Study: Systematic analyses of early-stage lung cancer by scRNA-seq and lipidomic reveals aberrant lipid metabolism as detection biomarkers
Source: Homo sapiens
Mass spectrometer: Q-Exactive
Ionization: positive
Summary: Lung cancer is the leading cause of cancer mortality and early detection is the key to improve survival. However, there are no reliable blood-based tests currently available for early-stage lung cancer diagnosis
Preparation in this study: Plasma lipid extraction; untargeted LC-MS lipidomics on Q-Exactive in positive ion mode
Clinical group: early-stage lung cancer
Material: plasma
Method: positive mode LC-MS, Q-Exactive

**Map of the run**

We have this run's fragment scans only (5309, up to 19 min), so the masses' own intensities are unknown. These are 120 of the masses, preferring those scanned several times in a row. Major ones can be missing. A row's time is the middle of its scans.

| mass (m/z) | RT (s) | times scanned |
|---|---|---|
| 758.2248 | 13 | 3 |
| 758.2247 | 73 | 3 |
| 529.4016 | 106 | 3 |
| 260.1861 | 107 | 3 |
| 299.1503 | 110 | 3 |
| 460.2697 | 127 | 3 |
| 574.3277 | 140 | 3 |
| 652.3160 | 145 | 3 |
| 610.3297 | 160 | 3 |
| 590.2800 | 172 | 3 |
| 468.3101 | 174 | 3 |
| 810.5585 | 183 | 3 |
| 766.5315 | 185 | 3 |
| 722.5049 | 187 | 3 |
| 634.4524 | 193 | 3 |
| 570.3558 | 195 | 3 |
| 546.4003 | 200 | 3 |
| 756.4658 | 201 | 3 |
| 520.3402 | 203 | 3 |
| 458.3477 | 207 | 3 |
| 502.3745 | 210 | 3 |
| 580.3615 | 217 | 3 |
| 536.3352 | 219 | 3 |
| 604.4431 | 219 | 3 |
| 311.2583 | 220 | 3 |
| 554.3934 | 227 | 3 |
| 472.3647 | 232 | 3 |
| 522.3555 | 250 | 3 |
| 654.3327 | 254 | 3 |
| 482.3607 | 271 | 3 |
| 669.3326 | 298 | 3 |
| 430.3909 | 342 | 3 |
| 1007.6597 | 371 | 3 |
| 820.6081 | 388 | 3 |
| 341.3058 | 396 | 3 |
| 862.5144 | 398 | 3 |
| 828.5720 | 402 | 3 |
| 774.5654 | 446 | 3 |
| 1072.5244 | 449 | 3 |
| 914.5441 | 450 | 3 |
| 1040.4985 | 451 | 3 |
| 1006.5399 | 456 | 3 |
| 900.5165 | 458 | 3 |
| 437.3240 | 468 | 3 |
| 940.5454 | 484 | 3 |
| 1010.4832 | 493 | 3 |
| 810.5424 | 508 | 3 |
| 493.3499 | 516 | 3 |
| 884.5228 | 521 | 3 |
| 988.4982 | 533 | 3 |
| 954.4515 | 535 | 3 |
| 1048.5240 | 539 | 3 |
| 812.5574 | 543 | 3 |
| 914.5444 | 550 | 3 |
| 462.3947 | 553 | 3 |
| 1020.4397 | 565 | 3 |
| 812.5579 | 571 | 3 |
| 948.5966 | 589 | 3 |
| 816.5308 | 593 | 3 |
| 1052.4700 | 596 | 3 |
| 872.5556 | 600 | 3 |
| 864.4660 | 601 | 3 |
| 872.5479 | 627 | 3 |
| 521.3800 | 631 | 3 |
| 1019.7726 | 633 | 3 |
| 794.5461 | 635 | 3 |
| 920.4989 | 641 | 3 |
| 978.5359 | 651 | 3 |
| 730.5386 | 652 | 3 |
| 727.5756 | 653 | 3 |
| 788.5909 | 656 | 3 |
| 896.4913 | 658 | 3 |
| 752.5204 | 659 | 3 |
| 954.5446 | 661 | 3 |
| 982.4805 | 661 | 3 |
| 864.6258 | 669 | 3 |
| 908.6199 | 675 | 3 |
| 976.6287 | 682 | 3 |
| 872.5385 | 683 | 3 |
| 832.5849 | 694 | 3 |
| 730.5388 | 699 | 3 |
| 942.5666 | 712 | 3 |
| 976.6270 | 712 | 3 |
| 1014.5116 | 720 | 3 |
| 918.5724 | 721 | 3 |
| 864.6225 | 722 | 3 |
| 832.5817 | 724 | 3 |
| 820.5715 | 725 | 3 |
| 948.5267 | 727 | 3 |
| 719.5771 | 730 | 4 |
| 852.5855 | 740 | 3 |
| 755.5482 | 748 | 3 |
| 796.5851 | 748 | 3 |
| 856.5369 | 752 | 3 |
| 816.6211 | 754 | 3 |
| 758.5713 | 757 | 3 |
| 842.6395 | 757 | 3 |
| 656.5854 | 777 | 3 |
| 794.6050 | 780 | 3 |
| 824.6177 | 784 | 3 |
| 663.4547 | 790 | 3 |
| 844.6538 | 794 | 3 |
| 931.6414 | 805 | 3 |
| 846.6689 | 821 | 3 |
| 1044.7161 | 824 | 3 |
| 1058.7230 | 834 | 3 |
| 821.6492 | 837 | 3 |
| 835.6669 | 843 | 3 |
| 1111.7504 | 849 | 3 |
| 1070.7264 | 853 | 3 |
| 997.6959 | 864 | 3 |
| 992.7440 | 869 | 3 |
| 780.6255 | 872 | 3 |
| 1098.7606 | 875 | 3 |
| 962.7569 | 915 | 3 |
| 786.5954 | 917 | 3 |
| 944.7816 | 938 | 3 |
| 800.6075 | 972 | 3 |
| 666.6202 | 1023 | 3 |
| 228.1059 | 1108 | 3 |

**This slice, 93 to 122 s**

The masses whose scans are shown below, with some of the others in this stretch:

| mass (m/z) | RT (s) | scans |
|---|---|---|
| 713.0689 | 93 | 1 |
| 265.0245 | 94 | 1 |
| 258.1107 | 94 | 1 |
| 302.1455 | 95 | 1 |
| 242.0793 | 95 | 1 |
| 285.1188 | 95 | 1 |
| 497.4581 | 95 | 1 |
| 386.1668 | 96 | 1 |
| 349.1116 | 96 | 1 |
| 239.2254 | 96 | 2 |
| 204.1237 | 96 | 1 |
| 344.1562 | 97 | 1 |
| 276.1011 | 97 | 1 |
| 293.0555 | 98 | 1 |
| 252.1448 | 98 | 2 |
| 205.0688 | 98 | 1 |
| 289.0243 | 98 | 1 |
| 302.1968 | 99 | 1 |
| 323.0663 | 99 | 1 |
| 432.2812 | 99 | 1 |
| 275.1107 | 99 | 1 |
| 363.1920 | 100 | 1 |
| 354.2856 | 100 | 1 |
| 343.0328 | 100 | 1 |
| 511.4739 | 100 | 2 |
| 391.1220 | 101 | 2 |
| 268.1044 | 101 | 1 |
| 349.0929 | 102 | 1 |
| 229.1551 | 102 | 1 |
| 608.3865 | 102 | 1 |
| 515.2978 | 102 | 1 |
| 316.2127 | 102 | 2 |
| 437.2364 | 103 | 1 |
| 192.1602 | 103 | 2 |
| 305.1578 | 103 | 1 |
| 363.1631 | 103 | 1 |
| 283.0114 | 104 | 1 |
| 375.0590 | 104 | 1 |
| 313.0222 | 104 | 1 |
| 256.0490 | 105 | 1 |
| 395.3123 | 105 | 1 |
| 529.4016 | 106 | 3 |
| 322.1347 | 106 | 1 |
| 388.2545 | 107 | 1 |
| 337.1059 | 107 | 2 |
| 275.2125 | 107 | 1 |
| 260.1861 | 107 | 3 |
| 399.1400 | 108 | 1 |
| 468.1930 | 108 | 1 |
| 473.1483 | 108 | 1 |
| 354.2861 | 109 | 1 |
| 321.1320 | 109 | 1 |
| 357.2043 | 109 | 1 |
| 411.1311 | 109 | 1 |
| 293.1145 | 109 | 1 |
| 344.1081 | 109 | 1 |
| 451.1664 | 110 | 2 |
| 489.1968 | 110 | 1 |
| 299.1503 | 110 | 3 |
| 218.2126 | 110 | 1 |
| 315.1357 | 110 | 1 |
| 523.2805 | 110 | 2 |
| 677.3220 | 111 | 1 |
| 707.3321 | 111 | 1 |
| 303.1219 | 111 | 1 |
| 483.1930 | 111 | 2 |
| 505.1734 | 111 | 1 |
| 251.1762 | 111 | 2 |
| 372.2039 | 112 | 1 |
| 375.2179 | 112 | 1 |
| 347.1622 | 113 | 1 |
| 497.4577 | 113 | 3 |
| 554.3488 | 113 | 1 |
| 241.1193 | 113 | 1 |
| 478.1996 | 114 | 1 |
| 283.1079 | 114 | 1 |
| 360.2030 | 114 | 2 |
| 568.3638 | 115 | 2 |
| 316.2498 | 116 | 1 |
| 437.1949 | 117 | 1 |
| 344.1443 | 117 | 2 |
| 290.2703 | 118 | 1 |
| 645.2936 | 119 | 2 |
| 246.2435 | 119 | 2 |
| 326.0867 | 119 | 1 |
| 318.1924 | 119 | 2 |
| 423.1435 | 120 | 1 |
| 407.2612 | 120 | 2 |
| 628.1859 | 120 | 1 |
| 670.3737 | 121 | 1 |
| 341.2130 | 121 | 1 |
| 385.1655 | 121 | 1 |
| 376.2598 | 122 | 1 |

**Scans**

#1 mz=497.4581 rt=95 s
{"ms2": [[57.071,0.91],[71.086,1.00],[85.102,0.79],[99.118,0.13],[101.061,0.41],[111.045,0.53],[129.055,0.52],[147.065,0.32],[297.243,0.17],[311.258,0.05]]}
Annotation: Composition C31H61O4+; not identified further. Confidence 0.99.
Fragment ions: 57.071 C4H9+; 71.086 C5H11+; 85.102 C6H13+; 99.118 C7H15+; 101.061 C5H9O2+; 111.045 C6H7O2+; 129.055 C6H9O3+; 147.065 C6H11O4+; 297.243 C18H33O3+; 311.258 C19H35O3+

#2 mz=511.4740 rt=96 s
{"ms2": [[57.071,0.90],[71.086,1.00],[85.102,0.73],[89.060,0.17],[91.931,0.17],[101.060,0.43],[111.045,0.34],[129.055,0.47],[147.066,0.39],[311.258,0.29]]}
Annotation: Composition C32H63O4+; not identified further. Confidence 0.99.
Fragment ions: 57.071 C4H9+; 71.086 C5H11+; 85.102 C6H13+; 101.060 C5H9O2+; 111.045 C6H7O2+; 129.055 C6H9O3+; 147.066 C6H11O4+; 311.258 C19H35O3+

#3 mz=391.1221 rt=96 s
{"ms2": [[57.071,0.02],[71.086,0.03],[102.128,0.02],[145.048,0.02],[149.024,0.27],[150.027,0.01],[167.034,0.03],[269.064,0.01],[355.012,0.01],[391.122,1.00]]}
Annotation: C14H24NaO11+; most likely C14H24O11 as [M+Na]+. No structure assigned. Another ion of the same compound would help confirm this. Confidence 0.92.
Fragment ions: 57.071 C4H9+; 71.086 C5H11+; 145.048 C4H10NaO4+; 149.024 C8H5O3+; 167.034 C8H7O4+; 269.064 C10H14NaO7+; 391.122 precursor

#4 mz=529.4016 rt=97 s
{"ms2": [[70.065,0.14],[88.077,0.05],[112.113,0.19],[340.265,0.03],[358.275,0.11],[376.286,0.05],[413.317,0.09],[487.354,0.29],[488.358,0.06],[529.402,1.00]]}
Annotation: Level 2: Rocuronium | C32H53N2O4 | [M]+ | C=CC[N+]1(C2CC3C4CCC5CC(O)C(N6CCOCC6)CC5(C)C4CCC3(C)C2OC(C)=O)CCCC1 No standard was run, so an isomer is possible.
Fragment ions: 70.065 C4H8N+ pyrrolinium (proline/pyrrolidine immonium); 88.077 C4H10NO+ (*N1CCOCC1); 112.113 C7H14N+; 340.265 C23H34NO+; 358.275 C23H36NO2+; 376.286 C23H38NO3+; 413.317 C26H41N2O2+; 487.354 C29H47N2O4+ (C3H6 lost); 529.402 precursor

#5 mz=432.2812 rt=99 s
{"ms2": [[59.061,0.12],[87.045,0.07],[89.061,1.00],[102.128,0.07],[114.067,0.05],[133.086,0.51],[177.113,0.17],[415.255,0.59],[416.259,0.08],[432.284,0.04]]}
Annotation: Likely Nonaethylene glycol, OCCOCCOCCOCCOCCOCCOCCOCCOCCO (C18H38O10, [M+NH4]+). Confidence 0.86.
Structure candidates for C18H38O10 [M+NH4]+, most likely first: Nonaethylene glycol, OCCOCCOCCOCCOCCOCCOCCOCCOCCO (0.86); something else (0.14)
Fragment ions: 87.045 C4H7O2+; 89.061 C4H9O2+ (*CCOCCO); 133.086 C6H13O3+ (*CCOCCOCCO); 177.113 C8H17O4+ (*CCOCCOCCOCCO); 415.255 C18H39O10+ (NH3 lost); 432.284 precursor

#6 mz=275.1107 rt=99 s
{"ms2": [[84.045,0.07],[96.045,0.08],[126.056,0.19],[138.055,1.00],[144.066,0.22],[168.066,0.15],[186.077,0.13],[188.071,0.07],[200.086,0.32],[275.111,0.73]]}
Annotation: Low-mass fragments fit 84.045 C4H6NO+.

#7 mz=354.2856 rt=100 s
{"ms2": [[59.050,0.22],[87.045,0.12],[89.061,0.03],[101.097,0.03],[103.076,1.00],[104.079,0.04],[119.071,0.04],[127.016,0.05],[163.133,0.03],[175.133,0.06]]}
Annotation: C17H40NO6+; most likely C17H36O6 as [M+NH4]+. No structure assigned. Confidence 0.94.
Structure candidates for C17H36O6 [M+NH4]+, most likely first: CCCCOCCOCCOCOCCOCCOCCCC (0.42); something else (0.58)
Fragment ions: 59.050 C3H7O+; 87.045 C4H7O2+; 103.076 C5H11O2+; 175.133 C9H19O3+

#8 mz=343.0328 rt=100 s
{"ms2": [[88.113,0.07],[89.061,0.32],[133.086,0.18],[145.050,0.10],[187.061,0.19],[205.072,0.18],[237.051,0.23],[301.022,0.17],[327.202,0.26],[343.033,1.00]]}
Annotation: Precursor loses C2H2O to 301.022. Low-mass fragments fit 89.061 C4H9O2+, 88.113 C5H14N+. Possible markers: 89.061 (polyethylene glycol unit).

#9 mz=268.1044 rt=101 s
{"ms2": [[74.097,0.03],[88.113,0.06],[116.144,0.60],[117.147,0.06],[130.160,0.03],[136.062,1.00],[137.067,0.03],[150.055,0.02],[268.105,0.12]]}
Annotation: Likely Adenosine, Nc1ncnc2c1ncn2C1OC(CO)C(O)C1O or a close isomer (C10H13N5O4, [M+H]+). Confidence 0.75. Class: Purine nucleosides.
Structure candidates for C10H13N5O4 [M+H]+, most likely first: Adenosine, Nc1ncnc2c1ncn2C1OC(CO)C(O)C1O (0.38); something else (0.62)
Fragment ions: 136.062 C5H6N5+; 268.105 precursor

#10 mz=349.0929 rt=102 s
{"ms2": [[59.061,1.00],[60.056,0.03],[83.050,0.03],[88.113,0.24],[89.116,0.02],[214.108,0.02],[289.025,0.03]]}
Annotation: Tentative formulas, best first: C11H18N4O7P+, score 0.09. Low-mass fragments fit 88.113 C5H14N+, 59.061 C2H7N2+.

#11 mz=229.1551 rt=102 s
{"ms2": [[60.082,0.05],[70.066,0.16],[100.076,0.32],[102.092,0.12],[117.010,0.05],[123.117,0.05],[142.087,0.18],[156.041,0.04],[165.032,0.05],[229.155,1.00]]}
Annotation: Best ion formula, uncertain: C11H21N2O3+. Confidence 0.70.
Fragment ions: 60.082 C3H10N+; 70.066 C4H8N+; 100.076 C5H10NO+; 102.092 C5H12NO+; 123.117 C9H15+; 142.087 C7H12NO2+ (C4H9NO lost); 229.155 precursor

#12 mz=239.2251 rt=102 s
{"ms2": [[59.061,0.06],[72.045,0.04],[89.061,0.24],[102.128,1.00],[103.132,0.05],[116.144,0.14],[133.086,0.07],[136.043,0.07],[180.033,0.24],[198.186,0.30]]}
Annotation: Low-mass fragments fit 116.144 C7H18N+, 102.128 C6H16N+, 59.061 C2H7N2+.

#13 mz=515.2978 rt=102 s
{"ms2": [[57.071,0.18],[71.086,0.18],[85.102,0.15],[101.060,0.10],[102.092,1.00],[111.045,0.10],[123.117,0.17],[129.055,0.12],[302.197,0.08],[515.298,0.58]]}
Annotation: Low-mass fragments fit 123.117 C9H15+, 85.102 C6H13+, 71.086 C5H11+, 57.071 C4H9+.

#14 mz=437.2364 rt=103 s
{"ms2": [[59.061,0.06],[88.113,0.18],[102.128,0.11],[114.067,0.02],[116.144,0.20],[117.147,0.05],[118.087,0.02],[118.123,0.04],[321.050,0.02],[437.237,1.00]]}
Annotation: Comes out with scan 5, and together they fit one molecule, C18H38O10, as [M+NH4]+ there and [M+Na]+ here. Going by this scan only: Low-mass fragments fit 118.123 C6H16NO+, 118.087 C5H12NO2+, 116.144 C7H18N+, 102.128 C6H16N+, 88.113 C5H14N+, 59.061 C2H7N2+.

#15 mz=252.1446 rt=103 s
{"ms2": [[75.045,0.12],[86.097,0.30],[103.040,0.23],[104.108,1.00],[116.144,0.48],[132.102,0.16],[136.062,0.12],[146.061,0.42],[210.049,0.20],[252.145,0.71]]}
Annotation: Tentative formulas, best first: C10H22NO6+, score 0.34. Low-mass fragments fit 116.144 C7H18N+, 104.108 C5H14NO+, 103.040 C4H7O3+, 86.097 C5H12N+, 75.045 C3H7O2+. Possible markers: 104.108 (choline), 86.097 (leucine or isoleucine immonium).

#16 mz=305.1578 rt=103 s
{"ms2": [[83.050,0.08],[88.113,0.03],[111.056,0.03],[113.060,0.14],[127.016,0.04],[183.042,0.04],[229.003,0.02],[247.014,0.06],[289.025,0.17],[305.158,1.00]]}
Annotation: Composition C12H26NaO7+; not identified further. Another ion of the same compound would help confirm this.

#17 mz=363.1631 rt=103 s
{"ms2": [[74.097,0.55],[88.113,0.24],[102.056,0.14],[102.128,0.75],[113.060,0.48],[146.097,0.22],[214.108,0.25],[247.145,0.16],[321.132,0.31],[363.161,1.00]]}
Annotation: Low-mass fragments fit 102.128 C6H16N+, 102.056 C4H8NO2+, 88.113 C5H14N+, 74.097 C4H12N+.

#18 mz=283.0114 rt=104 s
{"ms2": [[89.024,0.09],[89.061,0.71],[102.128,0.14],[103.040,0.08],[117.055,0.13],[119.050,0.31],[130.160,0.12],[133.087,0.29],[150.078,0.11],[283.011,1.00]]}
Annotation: Low-mass fragments fit 117.055 C5H9O3+, 103.040 C4H7O3+, 89.061 C4H9O2+, 89.024 C3H5O3+. Possible markers: 89.061 (polyethylene glycol unit).

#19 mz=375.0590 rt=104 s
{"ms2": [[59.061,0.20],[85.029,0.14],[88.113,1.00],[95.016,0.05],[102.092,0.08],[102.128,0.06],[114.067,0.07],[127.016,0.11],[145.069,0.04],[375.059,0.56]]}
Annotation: C9H22NaO10P2+; most likely C9H22O10P2 as [M+Na]+. No structure assigned. Much of the strong signal is not assigned to this ion.

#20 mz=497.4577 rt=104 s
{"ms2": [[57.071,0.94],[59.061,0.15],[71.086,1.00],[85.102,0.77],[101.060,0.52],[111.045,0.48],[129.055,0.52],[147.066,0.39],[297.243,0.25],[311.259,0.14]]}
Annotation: Composition C31H61O4+; not identified further. Confidence 0.99.
Fragment ions: 57.071 C4H9+; 71.086 C5H11+; 85.102 C6H13+; 101.060 C5H9O2+; 111.045 C6H7O2+; 129.055 C6H9O3+; 147.066 C6H11O4+; 297.243 C18H33O3+; 311.259 C19H35O3+

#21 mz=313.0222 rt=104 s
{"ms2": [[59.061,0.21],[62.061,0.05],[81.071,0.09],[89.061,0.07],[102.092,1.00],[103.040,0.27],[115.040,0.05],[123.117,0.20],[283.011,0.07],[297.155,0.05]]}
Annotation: Low-mass fragments fit 115.040 C5H7O3+, 103.040 C4H7O3+, 89.061 C4H9O2+, 81.071 C6H9+, 59.061 C2H7N2+.

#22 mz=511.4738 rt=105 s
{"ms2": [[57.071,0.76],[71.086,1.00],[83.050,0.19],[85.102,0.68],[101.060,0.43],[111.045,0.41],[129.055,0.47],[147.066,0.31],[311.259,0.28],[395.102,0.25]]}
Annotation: Composition C32H63O4+; not identified further. Confidence 0.99.
Fragment ions: 57.071 C4H9+; 71.086 C5H11+; 83.050 C5H7O+; 85.102 C6H13+; 101.060 C5H9O2+; 111.045 C6H7O2+; 129.055 C6H9O3+; 147.066 C6H11O4+; 311.259 C19H35O3+

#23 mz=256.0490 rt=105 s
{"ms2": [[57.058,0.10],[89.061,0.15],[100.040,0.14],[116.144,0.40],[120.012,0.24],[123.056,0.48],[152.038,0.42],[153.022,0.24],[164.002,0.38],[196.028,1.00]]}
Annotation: Best ion formula, uncertain: C11H11KN3O2+. Another ion of the same compound would help confirm this. Confidence 0.59.
Fragment ions: 100.040 C4H6NO2+; 123.056 C6H7N2O+; 196.028 C9H7KN3+ (C2H4O2 lost)

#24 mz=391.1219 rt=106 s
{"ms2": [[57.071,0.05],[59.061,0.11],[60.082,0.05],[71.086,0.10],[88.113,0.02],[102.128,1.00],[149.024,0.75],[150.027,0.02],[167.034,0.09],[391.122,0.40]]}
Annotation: Composition C14H24NaO11+; not identified further. Another ion of the same compound would help confirm this.

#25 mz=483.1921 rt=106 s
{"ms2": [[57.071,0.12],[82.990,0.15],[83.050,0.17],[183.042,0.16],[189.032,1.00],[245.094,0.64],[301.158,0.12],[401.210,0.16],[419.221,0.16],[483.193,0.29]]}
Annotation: Reads as metal adduct ion. Confidence 0.58.

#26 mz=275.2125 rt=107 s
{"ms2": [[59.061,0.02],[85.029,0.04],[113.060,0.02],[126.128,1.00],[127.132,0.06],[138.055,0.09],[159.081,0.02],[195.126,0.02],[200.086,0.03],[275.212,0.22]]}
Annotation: Likely Ropivacaine, CCCN1CCCCC1C(=O)Nc1c(C)cccc1C (C17H26N2O, [M+H]+). Confidence 0.76.
Structure candidates for C17H26N2O [M+H]+, most likely first: Ropivacaine, CCCN1CCCCC1C(=O)Nc1c(C)cccc1C (0.76); something else (0.24)
Fragment ions: 126.128 C8H16N+; 275.212 precursor

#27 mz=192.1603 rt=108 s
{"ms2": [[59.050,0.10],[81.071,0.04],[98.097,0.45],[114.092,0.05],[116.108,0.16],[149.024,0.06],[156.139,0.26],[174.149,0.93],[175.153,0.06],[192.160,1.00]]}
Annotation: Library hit: Triisopropanolamine; C9H21NO3; [M+H]+; CC(O)CN(CC(C)O)CC(C)O. No standard was run, so an isomer is possible.
Fragment ions: 59.050 C3H7O+; 81.071 C6H9+; 98.097 C6H12N+; 114.092 C6H12NO+; 116.108 C6H14NO+ (C3H8O2 lost); 156.139 C9H18NO+ (2 H2O lost); 174.149 C9H20NO2+ (H2O lost); 192.160 precursor

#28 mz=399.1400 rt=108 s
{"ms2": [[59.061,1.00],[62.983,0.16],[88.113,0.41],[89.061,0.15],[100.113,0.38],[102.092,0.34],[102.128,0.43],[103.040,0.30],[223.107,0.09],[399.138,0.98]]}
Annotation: Tentative formulas, best first: C17H23N2O9+, score 0.15. Low-mass fragments fit 103.040 C4H7O3+, 102.128 C6H16N+, 100.113 C6H14N+, 89.061 C4H9O2+, 88.113 C5H14N+, 59.061 C2H7N2+. Possible markers: 89.061 (polyethylene glycol unit).

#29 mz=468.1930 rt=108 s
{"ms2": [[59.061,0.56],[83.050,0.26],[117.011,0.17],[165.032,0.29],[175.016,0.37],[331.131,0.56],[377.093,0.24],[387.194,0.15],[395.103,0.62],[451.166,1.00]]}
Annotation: Tentative formulas, best first: C23H31N3NaO4S+, score 0.18. Precursor loses NH3 to 451.166. Low-mass fragments fit 59.061 C2H7N2+.

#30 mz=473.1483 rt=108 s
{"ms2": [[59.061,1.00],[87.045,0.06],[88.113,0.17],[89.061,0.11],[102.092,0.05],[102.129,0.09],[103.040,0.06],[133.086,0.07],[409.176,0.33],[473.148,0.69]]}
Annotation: Low-mass fragments fit 103.040 C4H7O3+, 102.129 C6H16N+, 89.061 C4H9O2+, 88.113 C5H14N+, 87.045 C4H7O2+, 59.061 C2H7N2+.

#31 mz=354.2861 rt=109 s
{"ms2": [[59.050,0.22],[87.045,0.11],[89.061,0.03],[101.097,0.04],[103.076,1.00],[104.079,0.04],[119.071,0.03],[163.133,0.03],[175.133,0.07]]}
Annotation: C17H40NO6+; most likely C17H36O6 as [M+NH4]+. No structure assigned. Confidence 0.95.
Structure candidates for C17H36O6 [M+NH4]+, most likely first: CCCCOCCOCCOCOCCOCCOCCCC (0.42); something else (0.58)
Fragment ions: 59.050 C3H7O+; 87.045 C4H7O2+; 103.076 C5H11O2+; 175.133 C9H19O3+

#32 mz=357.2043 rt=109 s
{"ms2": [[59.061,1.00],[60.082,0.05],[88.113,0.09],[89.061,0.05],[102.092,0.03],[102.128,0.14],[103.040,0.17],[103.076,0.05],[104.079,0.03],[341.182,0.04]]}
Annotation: Low-mass fragments fit 103.040 C4H7O3+, 102.128 C6H16N+, 89.061 C4H9O2+, 88.113 C5H14N+, 59.061 C2H7N2+.

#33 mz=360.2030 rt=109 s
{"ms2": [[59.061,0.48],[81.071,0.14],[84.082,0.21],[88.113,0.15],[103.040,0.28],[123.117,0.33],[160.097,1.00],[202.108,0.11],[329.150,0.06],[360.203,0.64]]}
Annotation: Best ion formula, uncertain: C17H30NO7+. The call may need more than this one scan. Confidence 0.67.
Fragment ions: 81.071 C6H9+; 103.040 C4H7O3+; 123.117 C9H15+; 160.097 C7H14NO3+; 202.108 C9H16NO4+; 360.203 precursor

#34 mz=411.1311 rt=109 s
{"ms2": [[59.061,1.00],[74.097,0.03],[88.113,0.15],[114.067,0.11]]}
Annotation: Tentative formulas, best first: C20H19N4O6+, score 0.13. Low-mass fragments fit 88.113 C5H14N+, 59.061 C2H7N2+.

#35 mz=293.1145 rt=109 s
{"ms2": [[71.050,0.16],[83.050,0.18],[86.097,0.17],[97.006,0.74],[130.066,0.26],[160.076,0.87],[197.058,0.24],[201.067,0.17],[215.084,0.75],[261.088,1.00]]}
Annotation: Probably not a sample metabolite as such: calcium adduct ion, CaC11H22N2O3Na+. Confidence 0.67.

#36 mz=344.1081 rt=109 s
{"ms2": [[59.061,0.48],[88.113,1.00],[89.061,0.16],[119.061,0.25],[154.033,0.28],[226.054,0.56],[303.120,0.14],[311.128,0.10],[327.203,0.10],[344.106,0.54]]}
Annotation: Tentative formulas, best first: C17H18N3O3S+, score 0.14. Low-mass fragments fit 89.061 C4H9O2+, 88.113 C5H14N+, 59.061 C2H7N2+. Possible markers: 89.061 (polyethylene glycol unit).

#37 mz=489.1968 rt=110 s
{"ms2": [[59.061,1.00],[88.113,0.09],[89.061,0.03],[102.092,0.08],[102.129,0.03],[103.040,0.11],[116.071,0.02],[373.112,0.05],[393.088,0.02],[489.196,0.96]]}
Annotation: Composition C20H34NaO12+; not identified further. Another ion of the same compound would help confirm this.

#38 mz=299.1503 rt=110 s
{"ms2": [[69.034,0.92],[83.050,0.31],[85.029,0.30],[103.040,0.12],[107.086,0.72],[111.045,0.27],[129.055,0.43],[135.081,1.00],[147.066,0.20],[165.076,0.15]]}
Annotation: C15H23O6+; most likely C15H22O6 as [M+H]+. No structure assigned. Confidence 0.98.
Structure candidates for C15H22O6 [M+H]+, most likely first: Cc1ccc(C2OCC(O)C(C(O)C(O)CO)O2)cc1C (0.14); Cc1ccc(C2OC(CO)C(O)C(C(O)CO)O2)cc1C (0.11); Cc1ccc(C2OCC(O)C(C(O)C(O)CO)O2)c(C)c1 (0.05); something else (0.70)
Fragment ions: 69.034 C4H5O+; 83.050 C5H7O+; 85.029 C4H5O2+; 103.040 C4H7O3+; 107.086 C8H11+; 111.045 C6H7O2+; 129.055 C6H9O3+; 135.081 C9H11O+; 147.066 C6H11O4+; 165.076 C6H13O5+

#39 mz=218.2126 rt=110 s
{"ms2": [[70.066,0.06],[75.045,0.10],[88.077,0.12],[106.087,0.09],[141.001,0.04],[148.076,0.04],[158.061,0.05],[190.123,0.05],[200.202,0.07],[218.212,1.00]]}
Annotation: C12H28NO2+; most likely C12H27NO2 as [M+H]+. No structure assigned. Confidence 0.88. Class: Organonitrogen compounds.
Structure candidates for C12H27NO2 [M+H]+, most likely first: 2-[2-hydroxyethyl(octyl)amino]ethanol, CCCCCCCCN(CCO)CCO (0.44); something else (0.56)
Fragment ions: 70.066 C4H8N+; 75.045 C3H7O2+; 88.077 C4H10NO+; 106.087 C4H12NO2+; 200.202 C12H26NO+ (H2O lost); 218.212 precursor

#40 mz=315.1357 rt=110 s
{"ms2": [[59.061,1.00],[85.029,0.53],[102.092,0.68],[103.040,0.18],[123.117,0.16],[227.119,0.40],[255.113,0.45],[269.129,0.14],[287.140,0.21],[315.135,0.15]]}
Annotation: C17H19N2O4+; most likely C17H18N2O4 as [M+H]+. No structure assigned. Confidence 0.80.
Fragment ions: 59.061 C2H7N2+; 85.029 C4H5O2+; 102.092 C5H12NO+; 103.040 C4H7O3+; 123.117 C9H15+; 227.119 C14H15N2O+ (C3H4O3 lost); 255.113 C15H15N2O2+ (C2H4O2 lost); 269.129 C16H17N2O2+ (CH2O2 lost); 287.140 C16H19N2O3+ (CO lost); 315.135 precursor

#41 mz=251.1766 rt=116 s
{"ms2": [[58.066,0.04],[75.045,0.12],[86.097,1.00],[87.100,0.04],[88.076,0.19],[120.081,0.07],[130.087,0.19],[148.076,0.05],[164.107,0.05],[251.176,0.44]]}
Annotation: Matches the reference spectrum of Lidocaine-N-Oxide. Formula C14H22N2O2, ion [M+H]+, structure CC[N+]([O-])(CC)CC(=O)Nc1c(C)cccc1C.
Fragment ions: 58.066 C3H8N+; 86.097 C5H12N+; 88.076 C4H10NO+ (*[N+]([O-])(CC)CC); 120.081 C8H10N+ (*Nc1c(C)cccc1C); 130.087 C6H12NO2+ (*C(=O)C[N+]([O-])(CC)CC); 148.076 C9H10NO+ (*C(=O)Nc1c(C)cccc1C); 164.107 C10H14NO+ (*CC(=O)Nc1c(C)cccc1C); 251.176 precursor

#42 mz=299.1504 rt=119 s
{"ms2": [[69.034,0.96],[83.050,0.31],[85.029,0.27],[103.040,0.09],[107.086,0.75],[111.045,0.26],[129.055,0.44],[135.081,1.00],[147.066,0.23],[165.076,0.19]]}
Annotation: C15H23O6+; most likely C15H22O6 as [M+H]+. No structure assigned. Confidence 0.93.
Structure candidates for C15H22O6 [M+H]+, most likely first: Cc1ccc(C2OC(CO)C(O)C(C(O)CO)O2)cc1C (0.12); something else (0.88)
Fragment ions: 69.034 C4H5O+; 83.050 C5H7O+; 85.029 C4H5O2+; 103.040 C4H7O3+; 107.086 C8H11+; 111.045 C6H7O2+; 129.055 C6H9O3+; 135.081 C9H11O+; 147.066 C6H11O4+; 165.076 C6H13O5+

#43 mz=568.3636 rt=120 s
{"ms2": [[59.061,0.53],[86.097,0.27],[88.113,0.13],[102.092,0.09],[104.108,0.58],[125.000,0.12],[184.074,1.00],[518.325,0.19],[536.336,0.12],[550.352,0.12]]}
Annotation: C27H55NO9P+; most likely C27H54NO9P as [M+H]+. No structure assigned. Confidence 0.99.
Structure candidates for C27H54NO9P [M+H]+, most likely first: COC(=O)CCCCCCCCCCCCCCCCC(=O)OCC(O)COP(=O)([O-])OCC[N+](C)(C)C (in silico) (0.14); something else (0.86)
Fragment ions: 86.097 C5H12N+; 88.113 C5H14N+; 102.092 C5H12NO+; 104.108 C5H14NO+; 125.000 C2H6O4P+; 518.325 C26H49NO7P+; 536.336 C26H51NO8P+ (CH4O lost); 550.352 C27H53NO8P+ (H2O lost)

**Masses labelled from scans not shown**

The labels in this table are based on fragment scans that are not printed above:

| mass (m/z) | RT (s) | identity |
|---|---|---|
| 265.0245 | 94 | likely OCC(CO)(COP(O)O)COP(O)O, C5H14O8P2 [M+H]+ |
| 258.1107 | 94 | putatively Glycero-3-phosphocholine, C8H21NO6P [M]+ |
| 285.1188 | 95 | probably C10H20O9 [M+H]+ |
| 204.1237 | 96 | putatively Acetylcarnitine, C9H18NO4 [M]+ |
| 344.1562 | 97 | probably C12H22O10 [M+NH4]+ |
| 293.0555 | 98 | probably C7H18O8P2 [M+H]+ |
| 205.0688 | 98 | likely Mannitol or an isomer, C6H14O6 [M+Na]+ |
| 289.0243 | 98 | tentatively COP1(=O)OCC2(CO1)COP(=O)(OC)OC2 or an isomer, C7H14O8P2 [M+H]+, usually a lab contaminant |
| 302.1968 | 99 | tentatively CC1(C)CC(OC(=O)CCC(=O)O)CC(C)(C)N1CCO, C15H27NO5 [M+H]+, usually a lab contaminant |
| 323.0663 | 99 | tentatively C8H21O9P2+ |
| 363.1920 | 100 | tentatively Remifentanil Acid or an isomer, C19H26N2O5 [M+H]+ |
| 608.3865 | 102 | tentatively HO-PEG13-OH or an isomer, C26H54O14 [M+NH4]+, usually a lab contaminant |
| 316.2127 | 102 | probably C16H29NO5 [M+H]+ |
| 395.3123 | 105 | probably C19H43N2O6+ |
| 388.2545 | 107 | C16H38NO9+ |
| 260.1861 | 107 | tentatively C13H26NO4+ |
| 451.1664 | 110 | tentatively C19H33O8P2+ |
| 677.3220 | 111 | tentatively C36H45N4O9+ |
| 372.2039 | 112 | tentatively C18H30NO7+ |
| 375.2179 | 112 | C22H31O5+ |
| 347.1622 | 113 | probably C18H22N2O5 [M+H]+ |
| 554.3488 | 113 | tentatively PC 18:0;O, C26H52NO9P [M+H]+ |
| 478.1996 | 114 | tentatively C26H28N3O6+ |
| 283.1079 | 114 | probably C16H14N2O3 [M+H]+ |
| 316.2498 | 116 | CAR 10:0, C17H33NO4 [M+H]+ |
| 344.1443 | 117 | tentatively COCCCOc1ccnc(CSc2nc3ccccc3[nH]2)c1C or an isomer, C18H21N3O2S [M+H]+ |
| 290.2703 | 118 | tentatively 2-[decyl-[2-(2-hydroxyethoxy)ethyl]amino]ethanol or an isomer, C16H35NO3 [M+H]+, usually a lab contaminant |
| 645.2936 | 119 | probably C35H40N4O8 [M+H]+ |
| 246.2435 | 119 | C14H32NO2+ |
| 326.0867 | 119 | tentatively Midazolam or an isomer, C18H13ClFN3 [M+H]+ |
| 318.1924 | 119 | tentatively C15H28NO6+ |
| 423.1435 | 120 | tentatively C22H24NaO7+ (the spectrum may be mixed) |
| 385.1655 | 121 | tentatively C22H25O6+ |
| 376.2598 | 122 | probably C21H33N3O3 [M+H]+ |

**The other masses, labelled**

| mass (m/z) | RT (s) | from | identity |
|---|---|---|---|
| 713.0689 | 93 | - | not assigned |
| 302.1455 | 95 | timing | probably [M+NH4]+ of the molecule that gives 285.1188 (C10H20O9) |
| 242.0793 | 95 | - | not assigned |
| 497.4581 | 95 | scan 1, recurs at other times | C31H61O4+ (perhaps background, or a peak's tail) |
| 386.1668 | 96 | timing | probably [M+NH4]+ of the molecule that gives 391.1220 (C14H24O11) |
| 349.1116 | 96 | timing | probably [M+Na]+ of the molecule that gives 344.1562 (C12H22O10) |
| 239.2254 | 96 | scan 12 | not assigned |
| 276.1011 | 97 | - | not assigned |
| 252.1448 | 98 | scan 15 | not assigned |
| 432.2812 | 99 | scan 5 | likely Nonaethylene glycol, C18H38O10 [M+NH4]+, usually a lab contaminant |
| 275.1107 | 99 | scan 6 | not assigned |
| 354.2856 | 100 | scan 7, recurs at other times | probably C17H36O6 [M+NH4]+ (perhaps background, or a peak's tail) |
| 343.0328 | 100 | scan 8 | not assigned |
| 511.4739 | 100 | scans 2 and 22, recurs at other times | C32H63O4+ (perhaps background, or a peak's tail) |
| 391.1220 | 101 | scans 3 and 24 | probably C14H24O11 [M+Na]+ |
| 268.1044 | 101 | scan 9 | likely Adenosine or an isomer, C10H13N5O4 [M+H]+ |
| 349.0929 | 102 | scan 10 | not assigned |
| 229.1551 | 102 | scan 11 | tentatively C11H21N2O3+ |
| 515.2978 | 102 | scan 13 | not assigned |
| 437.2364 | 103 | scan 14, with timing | probably [M+Na]+ of the molecule that gives 432.2812 (likely Nonaethylene glycol), usually a lab contaminant |
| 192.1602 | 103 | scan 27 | putatively Triisopropanolamine, C9H21NO3 [M+H]+, usually a lab contaminant |
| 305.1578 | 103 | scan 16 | probably C12H26NaO7+ |
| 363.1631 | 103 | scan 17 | not assigned |
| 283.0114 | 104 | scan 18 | not assigned |
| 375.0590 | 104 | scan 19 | probably C9H22O10P2 [M+Na]+ (the spectrum may be mixed) |
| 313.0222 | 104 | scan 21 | not assigned |
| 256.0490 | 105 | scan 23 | tentatively C11H11KN3O2+ |
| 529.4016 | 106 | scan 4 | putatively Rocuronium, C32H53N2O4 [M]+ |
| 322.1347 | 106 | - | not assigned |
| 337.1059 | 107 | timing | probably [M+K]+ of the molecule that gives 299.1503 (C15H22O6) |
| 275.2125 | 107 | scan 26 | likely Ropivacaine, C17H26N2O [M+H]+ |
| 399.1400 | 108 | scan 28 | not assigned |
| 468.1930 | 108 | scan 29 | not assigned |
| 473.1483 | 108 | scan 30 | not assigned |
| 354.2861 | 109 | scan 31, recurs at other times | probably C17H36O6 [M+NH4]+ (perhaps background, or a peak's tail) |
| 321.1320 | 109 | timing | probably [M+Na]+ of the molecule that gives 299.1503 (C15H22O6) |
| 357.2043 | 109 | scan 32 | not assigned |
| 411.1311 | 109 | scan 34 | not assigned |
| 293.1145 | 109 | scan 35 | probably a calcium adduct ion |
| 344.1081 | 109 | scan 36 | not assigned |
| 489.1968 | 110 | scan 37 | probably C20H34NaO12+ |
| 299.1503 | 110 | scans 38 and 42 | probably C15H22O6 [M+H]+ |
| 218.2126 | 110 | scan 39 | probably C12H27NO2 [M+H]+ |
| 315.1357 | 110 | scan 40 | probably C17H18N2O4 [M+H]+ |
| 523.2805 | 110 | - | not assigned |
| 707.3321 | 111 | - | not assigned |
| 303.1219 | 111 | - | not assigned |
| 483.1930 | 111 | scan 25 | probably a metal adduct ion |
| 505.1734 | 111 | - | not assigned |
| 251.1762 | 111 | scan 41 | putatively Lidocaine-N-Oxide, C14H22N2O2 [M+H]+ |
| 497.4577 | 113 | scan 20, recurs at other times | C31H61O4+ (perhaps background, or a peak's tail) |
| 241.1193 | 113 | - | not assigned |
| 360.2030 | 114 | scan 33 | tentatively C17H30NO7+ |
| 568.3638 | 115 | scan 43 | probably C27H54NO9P [M+H]+ |
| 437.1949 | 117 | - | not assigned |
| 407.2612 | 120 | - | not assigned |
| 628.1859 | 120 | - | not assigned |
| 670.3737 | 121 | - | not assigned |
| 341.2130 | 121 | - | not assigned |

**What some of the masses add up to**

- At 95 s, 2 masses probably come from one molecule, C10H20O9: 285.1188 [M+H]+ and 302.1455 [M+NH4]+.
- At 97 s, 2 masses probably come from one molecule, C12H22O10: 344.1562 [M+NH4]+ and 349.1116 [M+Na]+.
- At 99 s, 2 masses probably come from one molecule, likely Nonaethylene glycol (C18H38O10), usually a lab contaminant: 432.2812 [M+NH4]+ and 437.2364 [M+Na]+.
- At 101 s, 2 masses probably come from one molecule, C14H24O11: 391.1220 [M+Na]+ and 386.1668 [M+NH4]+.
- At 110 s, 3 masses probably come from one molecule, C15H22O6: 299.1503 [M+H]+, 321.1320 [M+Na]+ and 337.1059 [M+K]+.